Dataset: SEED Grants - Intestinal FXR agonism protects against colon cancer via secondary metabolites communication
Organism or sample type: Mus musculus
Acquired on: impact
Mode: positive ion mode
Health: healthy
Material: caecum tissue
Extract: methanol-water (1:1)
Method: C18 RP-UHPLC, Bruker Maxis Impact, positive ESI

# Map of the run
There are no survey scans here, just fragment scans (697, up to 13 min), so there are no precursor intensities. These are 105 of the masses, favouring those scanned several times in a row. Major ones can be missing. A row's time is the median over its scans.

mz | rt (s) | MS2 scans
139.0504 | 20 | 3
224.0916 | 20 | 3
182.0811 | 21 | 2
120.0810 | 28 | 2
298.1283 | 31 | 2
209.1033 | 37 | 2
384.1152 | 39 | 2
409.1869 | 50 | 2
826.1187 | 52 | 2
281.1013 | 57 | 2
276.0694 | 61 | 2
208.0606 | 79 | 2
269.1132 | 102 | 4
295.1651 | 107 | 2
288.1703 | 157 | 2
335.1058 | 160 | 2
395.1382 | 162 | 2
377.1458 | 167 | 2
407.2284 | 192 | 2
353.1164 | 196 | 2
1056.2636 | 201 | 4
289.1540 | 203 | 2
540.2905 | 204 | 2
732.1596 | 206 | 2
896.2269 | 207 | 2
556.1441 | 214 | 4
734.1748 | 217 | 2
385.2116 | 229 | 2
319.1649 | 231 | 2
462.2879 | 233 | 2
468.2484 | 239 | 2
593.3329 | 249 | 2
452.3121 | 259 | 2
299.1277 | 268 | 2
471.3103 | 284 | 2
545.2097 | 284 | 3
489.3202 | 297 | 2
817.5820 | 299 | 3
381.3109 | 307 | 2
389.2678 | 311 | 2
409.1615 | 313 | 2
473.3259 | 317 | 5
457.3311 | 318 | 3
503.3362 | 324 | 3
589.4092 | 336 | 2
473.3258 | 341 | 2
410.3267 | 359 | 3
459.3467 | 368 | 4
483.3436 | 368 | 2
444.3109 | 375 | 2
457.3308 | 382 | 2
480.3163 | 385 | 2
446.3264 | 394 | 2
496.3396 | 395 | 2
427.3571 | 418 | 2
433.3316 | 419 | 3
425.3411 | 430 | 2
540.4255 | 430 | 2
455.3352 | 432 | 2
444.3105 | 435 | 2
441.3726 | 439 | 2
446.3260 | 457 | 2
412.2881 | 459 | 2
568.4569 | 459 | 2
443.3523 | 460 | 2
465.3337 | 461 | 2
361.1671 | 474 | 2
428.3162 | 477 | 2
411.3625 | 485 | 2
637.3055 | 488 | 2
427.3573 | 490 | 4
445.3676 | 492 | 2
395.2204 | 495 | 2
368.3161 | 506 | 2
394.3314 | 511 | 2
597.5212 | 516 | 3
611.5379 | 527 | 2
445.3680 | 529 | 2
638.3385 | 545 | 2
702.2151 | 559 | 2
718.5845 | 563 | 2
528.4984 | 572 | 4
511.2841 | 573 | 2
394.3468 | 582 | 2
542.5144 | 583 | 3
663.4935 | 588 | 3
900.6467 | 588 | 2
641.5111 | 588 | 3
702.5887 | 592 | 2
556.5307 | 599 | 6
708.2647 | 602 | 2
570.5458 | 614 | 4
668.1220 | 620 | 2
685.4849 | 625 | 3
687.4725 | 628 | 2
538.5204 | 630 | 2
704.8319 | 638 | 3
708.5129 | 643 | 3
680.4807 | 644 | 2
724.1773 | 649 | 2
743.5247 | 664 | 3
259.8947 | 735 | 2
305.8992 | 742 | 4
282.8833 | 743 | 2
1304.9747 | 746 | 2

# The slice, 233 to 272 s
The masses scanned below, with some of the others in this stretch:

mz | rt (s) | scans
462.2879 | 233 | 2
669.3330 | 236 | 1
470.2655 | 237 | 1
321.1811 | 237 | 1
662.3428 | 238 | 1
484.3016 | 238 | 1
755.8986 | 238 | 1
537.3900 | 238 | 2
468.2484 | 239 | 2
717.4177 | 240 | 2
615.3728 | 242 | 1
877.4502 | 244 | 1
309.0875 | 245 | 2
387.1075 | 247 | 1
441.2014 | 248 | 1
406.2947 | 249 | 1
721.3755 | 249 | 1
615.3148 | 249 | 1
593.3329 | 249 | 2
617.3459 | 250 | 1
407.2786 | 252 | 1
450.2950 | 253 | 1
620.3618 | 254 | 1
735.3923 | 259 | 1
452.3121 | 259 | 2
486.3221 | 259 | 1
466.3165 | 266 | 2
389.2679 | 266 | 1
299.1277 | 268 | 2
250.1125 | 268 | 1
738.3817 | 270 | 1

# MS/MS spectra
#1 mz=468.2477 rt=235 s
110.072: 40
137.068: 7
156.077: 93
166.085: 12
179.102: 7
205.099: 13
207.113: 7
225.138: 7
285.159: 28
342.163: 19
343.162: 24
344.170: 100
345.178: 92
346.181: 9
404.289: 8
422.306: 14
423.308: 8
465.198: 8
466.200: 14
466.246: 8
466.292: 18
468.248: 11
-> Ion formula probably C26H34N3O5+. May be an in-source fragment.

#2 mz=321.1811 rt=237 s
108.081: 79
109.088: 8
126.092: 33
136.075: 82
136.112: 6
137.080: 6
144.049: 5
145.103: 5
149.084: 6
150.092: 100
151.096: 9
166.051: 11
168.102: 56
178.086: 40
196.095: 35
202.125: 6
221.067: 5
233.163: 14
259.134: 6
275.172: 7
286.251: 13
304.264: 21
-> Ion C17H25N2O4+, likely [M+H]+ of C17H24N2O4; structure open. Confidence 0.87.
Peak formulas, by exact mass:
- 178.086: C10H12NO2+ (C7H13NO2 lost)
- 168.102: C9H14NO2+ (C8H11NO2 lost)
- 166.051: C8H8NO3+ (C9H17NO lost)
- 150.092: C9H12NO+ (C8H13NO3 lost)
- 136.112: C9H14N+ (C8H11NO4 lost)
- 136.075: C8H10NO+ (C9H15NO3 lost)
- 126.092: C7H12NO+ (C10H13NO3 lost)
- 108.081: C7H10N+

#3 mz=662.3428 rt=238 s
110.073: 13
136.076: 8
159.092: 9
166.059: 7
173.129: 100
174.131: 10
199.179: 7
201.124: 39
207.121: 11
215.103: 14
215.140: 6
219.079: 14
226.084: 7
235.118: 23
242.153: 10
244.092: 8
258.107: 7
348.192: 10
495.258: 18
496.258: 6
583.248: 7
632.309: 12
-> Small ions: 173.129 C8H17N2O2+, 159.092 C10H11N2+, 136.076 C8H10NO+.

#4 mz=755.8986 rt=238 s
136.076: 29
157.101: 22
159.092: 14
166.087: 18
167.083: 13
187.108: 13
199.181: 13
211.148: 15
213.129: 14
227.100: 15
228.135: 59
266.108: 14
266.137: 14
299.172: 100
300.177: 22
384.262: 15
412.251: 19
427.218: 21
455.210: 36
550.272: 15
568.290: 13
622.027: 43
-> Small ions: 166.087 C9H12NO2+, 159.092 C10H11N2+, 157.101 C12H13+, 136.076 C8H10NO+.

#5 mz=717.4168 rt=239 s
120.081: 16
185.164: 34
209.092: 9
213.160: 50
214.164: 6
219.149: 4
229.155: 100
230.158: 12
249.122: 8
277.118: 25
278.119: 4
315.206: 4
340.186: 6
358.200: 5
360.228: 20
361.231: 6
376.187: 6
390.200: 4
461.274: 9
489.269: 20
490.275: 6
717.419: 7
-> Ion C36H57N6O9+, likely [M+H]+ of C36H56N6O9; structure open. Confidence 0.99.
Peak formulas, by exact mass:
- 717.419: C36H57N6O9+ (precursor)
- 489.269: C22H39N3O9+•
- 461.274: C23H41O9+
- 376.187: C19H26N3O5+
- 360.228: C20H30N3O3+
- 340.186: C16H26N3O5+
- 277.118: C14H17N2O4+
- 229.155: C11H21N2O3+
- 219.149: C13H19N2O+
- 213.160: C11H21N2O2+
- 209.092: C10H13N2O3+
- 185.164: C10H21N2O+
- 120.081: C8H10N+

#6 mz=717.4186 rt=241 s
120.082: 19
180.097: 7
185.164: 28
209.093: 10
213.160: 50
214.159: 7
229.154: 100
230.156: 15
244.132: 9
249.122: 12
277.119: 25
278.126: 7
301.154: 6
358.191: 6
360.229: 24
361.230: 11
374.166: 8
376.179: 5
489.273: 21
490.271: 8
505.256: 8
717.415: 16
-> Ion C36H57N6O9+, likely [M+H]+ of C36H56N6O9; structure open. Confidence 0.95.
Peak formulas, by exact mass:
- 717.415: C36H57N6O9+ (precursor)
- 505.256: C26H37N2O8+
- 489.273: C27H39NO7+•
- 358.191: C23H24N3O+
- 301.154: C17H21N2O3+
- 214.159: C15H20N+
- 213.160: C11H21N2O2+
- 209.093: C10H13N2O3+
- 185.164: C10H21N2O+
- 180.097: C5H14N3O4+

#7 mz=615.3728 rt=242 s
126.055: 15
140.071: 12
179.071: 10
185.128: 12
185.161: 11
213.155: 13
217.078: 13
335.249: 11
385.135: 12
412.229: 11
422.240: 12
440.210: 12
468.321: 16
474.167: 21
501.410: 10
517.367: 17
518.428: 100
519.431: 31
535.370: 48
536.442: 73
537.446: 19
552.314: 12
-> Small ions: 140.071 C7H10NO2+, 126.055 C6H8NO2+.

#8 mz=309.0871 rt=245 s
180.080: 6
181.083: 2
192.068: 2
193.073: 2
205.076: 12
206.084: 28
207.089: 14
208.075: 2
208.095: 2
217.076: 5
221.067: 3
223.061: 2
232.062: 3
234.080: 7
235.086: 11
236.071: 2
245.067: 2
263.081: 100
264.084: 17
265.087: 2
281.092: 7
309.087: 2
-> Likely Flazin, O=C(O)c1cc2c([nH]c3ccccc32)c(-c2ccc(CO)o2)n1 (C17H12N2O4, [M+H]+). Confidence 0.81. Class: Harmala alkaloids.
Peak formulas, by exact mass:
- 309.087: C17H13N2O4+ (precursor)
- 281.092: C16H13N2O3+ (CO lost)
- 263.081: C16H11N2O2+ (CH2O2 lost)
- 235.086: C15H11N2O+ (C2H2O3 lost)
- 217.076: C15H9N2+ (C2H4O4 lost)
- 206.084: C14H10N2+•
- 205.076: C14H9N2+ (C3H4O4 lost)
Candidates for C17H12N2O4 [M+H]+, with the chance of each:
- Flazin, O=C(O)c1cc2c([nH]c3ccccc32)c(-c2ccc(CO)o2)n1, p=81%
- something else, p=19%

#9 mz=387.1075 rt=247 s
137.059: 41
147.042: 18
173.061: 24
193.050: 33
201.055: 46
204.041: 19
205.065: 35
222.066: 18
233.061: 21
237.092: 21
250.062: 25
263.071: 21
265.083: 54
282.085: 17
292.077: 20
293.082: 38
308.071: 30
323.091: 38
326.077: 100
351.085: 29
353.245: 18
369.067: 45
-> Ion formula probably C20H19O8+. A better scan would help confirm this.

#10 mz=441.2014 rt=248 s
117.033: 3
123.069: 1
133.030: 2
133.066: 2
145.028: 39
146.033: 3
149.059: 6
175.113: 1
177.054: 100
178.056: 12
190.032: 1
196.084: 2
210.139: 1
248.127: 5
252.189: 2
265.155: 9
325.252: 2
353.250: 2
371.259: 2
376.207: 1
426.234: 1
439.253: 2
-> Likely Diferuloyl putrescine, COc1cc(C=CC(=O)NCCCCNC(=O)C=Cc2ccc(O)c(OC)c2)ccc1O (C24H28N2O6, [M+H]+). Confidence 0.78. Class: Cinnamic acids and derivatives. A better scan would help confirm this.
Peak formulas, by exact mass:
- 265.155: C14H21N2O3+ (piece *NCCCCNC(=O)C=Cc1ccc(O)c(OC)c1)
- 177.054: C10H9O3+ feruloyl acylium
- 149.059: C9H9O2+ (piece *C=Cc1ccc(O)c(OC)c1)
- 145.028: C9H5O2+
Candidates for C24H28N2O6 [M+H]+, with the chance of each:
- Diferuloyl putrescine, COc1cc(C=CC(=O)NCCCCNC(=O)C=Cc2ccc(O)c(OC)c2)ccc1O, p=78%
- something else, p=22%

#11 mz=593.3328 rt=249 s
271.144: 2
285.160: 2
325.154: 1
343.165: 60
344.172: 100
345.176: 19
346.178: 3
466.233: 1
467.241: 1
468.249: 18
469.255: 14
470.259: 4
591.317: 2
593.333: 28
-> Ion C33H45N4O6+, likely [M+H]+ of C33H44N4O6; structure open. Confidence 0.74. Class: Tetrapyrroles and derivatives.
Peak formulas, by exact mass:
- 593.333: C33H45N4O6+ (precursor)
- 468.249: C26H34N3O5+ (C7H11NO lost)
- 344.172: C19H24N2O4+•
- 343.165: C19H23N2O4+
Candidates for C33H44N4O6 [M+H]+, with the chance of each:
- CCC1=C(C)C(Cc2[nH]c(C=C3N=C(CC4NC(=O)C(C)C4CC)C(C)=C3CCC(=O)O)c(CCC(=O)O)c2C)NC1=O (in silico), p=16%
- something else, p=84%

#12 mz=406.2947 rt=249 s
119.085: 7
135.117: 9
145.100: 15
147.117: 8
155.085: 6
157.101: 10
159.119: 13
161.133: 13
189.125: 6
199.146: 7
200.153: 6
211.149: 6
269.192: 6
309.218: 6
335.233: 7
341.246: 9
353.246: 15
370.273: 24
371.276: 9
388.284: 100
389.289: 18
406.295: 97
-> Composition C24H40NO4+; not identified further. A better scan would help confirm this. Confidence 0.92.
Peak formulas, by exact mass:
- 406.295: C24H40NO4+ (precursor)
- 388.284: C24H38NO3+ (H2O lost)
- 211.149: C16H19+
- 161.133: C12H17+
- 157.101: C12H13+
- 155.085: C12H11+
- 147.117: C11H15+
- 135.117: C10H15+
- 119.085: C9H11+
Candidates for C24H39NO4 [M+H]+, with the chance of each:
- CC(CCC(=O)O)C1CCC2C3C(=NO)CC4CC(O)CCC4(C)C3CCC12C, p=6%
- CC(CCC(=O)O)C1CCC2C3CCC4CC(O)CCC4(C)C3CC(=O)NC12C, p=3%
- CC(CCC(=O)O)C1CCC2C3NC(=O)CC4CC(O)CCC4(C)C3CCC12C, p=3%
- something else, p=88%

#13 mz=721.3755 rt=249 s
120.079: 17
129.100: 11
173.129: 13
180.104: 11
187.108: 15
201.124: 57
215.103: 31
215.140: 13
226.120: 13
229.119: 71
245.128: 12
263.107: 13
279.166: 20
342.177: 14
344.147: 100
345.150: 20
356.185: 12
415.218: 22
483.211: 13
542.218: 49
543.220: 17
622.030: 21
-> Ion formula probably C34H53N6O11+. Confidence 0.59.
Peak formulas, by exact mass:
- 356.185: C21H26NO4+
- 279.166: C10H23N4O5+
- 263.107: C18H15O2+
- 245.128: C14H17N2O2+
- 226.120: C12H18O4+•
- 215.140: C10H19N2O3+
- 201.124: C9H17N2O3+
- 187.108: C8H15N2O3+
- 173.129: C8H17N2O2+
Candidates for C34H52N6O11 [M+H]+, with the chance of each:
- CCC(C)C(NC(=O)C(NC(=O)C(CC(=O)O)NC(=O)C(CC(C)C)NC(=O)C(N)CC(=O)O)C(C)C)C(=O)NC(Cc1ccccc1)C(=O)O (in silico), p=10%
- COC(=O)CC(NC(=O)C(NC(=O)C(NC(=O)C(N)Cc1ccccc1)C(C)C)C(C)C)C(=O)NC(CC(=O)O)C(=O)NC(CC(C)C)C(=O)O, p=5%
- something else, p=85%

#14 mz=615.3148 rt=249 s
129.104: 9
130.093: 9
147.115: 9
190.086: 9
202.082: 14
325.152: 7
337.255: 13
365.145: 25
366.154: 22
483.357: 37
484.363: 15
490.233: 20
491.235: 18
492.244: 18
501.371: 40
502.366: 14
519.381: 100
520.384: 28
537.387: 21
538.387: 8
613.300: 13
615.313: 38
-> Comes out with scan 11, and the two masses fit one molecule, C33H44N4O6, as [M+H]+ there and [M+Na]+ here. That would make the ion C33H44N4NaO6+.

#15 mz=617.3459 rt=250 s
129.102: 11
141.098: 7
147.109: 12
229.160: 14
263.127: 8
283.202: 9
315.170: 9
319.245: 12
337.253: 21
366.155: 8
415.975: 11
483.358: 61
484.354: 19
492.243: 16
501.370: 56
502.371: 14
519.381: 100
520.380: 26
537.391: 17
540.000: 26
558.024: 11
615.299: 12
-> Ion C30H53N2O9S+, likely [M+H]+ of C30H52N2O9S; structure open.

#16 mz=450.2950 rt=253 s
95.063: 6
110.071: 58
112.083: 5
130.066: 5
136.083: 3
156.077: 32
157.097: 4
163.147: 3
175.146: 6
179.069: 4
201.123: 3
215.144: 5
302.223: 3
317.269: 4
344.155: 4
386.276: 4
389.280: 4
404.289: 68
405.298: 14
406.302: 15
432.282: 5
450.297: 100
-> Ion C24H40N3O5+, likely [M+H]+ of C24H39N3O5; structure open. A better scan would help confirm this. Confidence 0.72.
Peak formulas, by exact mass:
- 450.297: C24H40N3O5+ (precursor)
- 405.298: C23H39N3O3+•
- 389.280: C23H37N2O3+ (CH3NO2 lost)
- 317.269: C18H37O4+ (C6H3N3O lost)
- 302.223: C18H28N3O+ (C6H12O4 lost)
- 201.123: C9H17N2O3+
- 179.069: C10H11O3+
- 163.147: C12H19+
- 157.097: C7H13N2O2+
- 156.077: C6H10N3O2+
- 130.066: C9H8N+
- 110.071: C5H8N3+

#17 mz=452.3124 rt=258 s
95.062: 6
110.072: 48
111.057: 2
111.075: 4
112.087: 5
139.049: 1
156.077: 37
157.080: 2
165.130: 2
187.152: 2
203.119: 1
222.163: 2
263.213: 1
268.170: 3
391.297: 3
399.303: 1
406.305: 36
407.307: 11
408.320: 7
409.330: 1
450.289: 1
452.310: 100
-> Ion C24H42N3O5+, likely [M+H]+ of C24H41N3O5; structure open. Confidence 0.93. Class: Carboxylic acids and derivatives.
Peak formulas, by exact mass:
- 452.310: C24H42N3O5+ (precursor)
- 406.305: C23H40N3O3+ (CH2O2 lost)
- 391.297: C23H39N2O3+ (CH3NO2 lost)
- 156.077: C6H10N3O2+
- 112.087: C5H10N3+
- 110.072: C5H8N3+
Candidates for C24H41N3O5 [M+H]+, with the chance of each:
- O=C(O)CCCCCCCCCCCCCCCCC(=O)NC(Cc1cnc[nH]1)C(=O)O (in silico), p=12%
- O=C(CCCCCCCC1OC1CCCCCCCCO)NC(Cc1cnc[nH]1)C(=O)O (in silico), p=4%
- something else, p=84%

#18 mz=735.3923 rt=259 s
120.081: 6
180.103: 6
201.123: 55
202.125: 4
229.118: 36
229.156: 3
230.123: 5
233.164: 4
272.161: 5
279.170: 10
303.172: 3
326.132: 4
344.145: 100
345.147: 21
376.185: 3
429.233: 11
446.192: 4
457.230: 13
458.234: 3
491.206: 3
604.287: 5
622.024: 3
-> Ion C35H55N6O11+, likely [M+H]+ of C35H54N6O11; structure open. Confidence 0.96.
Peak formulas, by exact mass:
- 604.287: C30H42N3O10+ (C5H13N3O lost)
- 457.230: C20H33N4O8+
- 429.233: C18H37O11+
- 344.145: C14H22N3O7+
- 326.132: C9H20N5O8+
- 279.170: C15H23N2O3+
- 272.161: C12H22N3O4+
- 233.164: C14H21N2O+
- 229.118: C10H17N2O4+
- 201.123: C9H17N2O3+
- 120.081: C8H10N+

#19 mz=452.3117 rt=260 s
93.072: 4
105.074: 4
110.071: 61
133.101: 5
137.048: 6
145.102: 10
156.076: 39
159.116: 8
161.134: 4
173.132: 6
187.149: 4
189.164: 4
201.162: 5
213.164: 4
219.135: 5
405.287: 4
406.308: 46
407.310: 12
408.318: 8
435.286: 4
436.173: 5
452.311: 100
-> Ion C24H42N3O5+, likely [M+H]+ of C24H41N3O5; structure open. Confidence 0.80.
Peak formulas, by exact mass:
- 452.311: C24H42N3O5+ (precursor)
- 435.286: C24H39N2O5+ (NH3 lost)
- 406.308: C23H40N3O3+ (CH2O2 lost)
- 219.135: C9H19N2O4+
- 213.164: C16H21+
- 189.164: C14H21+
- 187.149: C14H19+
- 173.132: C13H17+
- 159.116: C12H15+
- 156.076: C6H10N3O2+
- 145.102: C11H13+
- 137.048: C7H7NO2+•
- 133.101: C10H13+
- 110.071: C5H8N3+
Candidates for C24H41N3O5 [M+H]+, with the chance of each:
- O=C(O)CCCCCCCCCCCCCCCCC(=O)NC(Cc1cnc[nH]1)C(=O)O (in silico), p=12%
- something else, p=88%

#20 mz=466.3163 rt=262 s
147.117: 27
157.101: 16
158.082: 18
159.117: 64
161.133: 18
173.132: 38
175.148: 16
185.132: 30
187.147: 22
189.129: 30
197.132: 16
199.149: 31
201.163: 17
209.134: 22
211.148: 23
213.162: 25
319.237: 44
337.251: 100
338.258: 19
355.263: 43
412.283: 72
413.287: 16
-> Composition C26H44NO6+; not identified further. Confidence 1.00. Class: Steroids and steroid derivatives.
Peak formulas, by exact mass:
- 412.283: C23H40O6+•
- 355.263: C24H35O2+
- 211.148: C16H19+
- 199.149: C15H19+
- 197.132: C15H17+
- 185.132: C14H17+
- 175.148: C13H19+
- 173.132: C13H17+
- 161.133: C12H17+
- 159.117: C12H15+
- 158.082: C7H12NO3+
- 157.101: C12H13+
- 147.117: C11H15+

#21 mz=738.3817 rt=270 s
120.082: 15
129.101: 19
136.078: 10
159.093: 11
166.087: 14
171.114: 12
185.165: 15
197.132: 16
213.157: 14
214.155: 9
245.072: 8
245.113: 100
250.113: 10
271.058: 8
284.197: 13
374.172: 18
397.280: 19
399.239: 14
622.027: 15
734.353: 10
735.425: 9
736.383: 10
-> Small ions: 166.087 C9H12NO2+.

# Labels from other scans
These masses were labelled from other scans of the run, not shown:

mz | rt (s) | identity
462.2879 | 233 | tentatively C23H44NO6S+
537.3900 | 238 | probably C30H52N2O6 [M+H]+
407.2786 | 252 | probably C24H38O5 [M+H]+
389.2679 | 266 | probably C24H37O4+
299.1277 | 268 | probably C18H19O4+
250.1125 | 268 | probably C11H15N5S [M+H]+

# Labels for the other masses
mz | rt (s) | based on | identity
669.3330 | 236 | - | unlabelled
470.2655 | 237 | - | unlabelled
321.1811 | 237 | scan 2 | probably C17H24N2O4 [M+H]+
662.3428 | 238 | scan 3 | unlabelled
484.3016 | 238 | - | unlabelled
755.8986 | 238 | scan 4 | unlabelled
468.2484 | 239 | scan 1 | tentatively C26H34N3O5+
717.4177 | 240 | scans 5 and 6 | probably C36H56N6O9 [M+H]+
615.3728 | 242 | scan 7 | unlabelled
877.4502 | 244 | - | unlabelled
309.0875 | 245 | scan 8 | likely Flazin, C17H12N2O4 [M+H]+
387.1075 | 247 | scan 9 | tentatively C20H19O8+
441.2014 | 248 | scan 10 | likely Diferuloyl putrescine, C24H28N2O6 [M+H]+
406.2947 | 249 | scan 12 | probably C24H40NO4+
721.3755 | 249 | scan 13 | tentatively C34H53N6O11+
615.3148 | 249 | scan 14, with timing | probably [M+Na]+ of the molecule that gives 593.3329 (C33H44N4O6)
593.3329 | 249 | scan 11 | probably C33H44N4O6 [M+H]+
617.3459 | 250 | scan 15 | probably C30H52N2O9S [M+H]+
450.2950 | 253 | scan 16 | probably C24H39N3O5 [M+H]+
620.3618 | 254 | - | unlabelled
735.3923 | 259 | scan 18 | probably C35H54N6O11 [M+H]+
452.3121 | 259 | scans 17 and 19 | probably C24H41N3O5 [M+H]+
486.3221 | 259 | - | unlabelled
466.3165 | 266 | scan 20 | C26H44NO6+
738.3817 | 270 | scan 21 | unlabelled

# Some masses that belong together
- At 249 s, 2 masses probably come from one molecule, C33H44N4O6: 593.3329 [M+H]+ and 615.3148 [M+Na]+.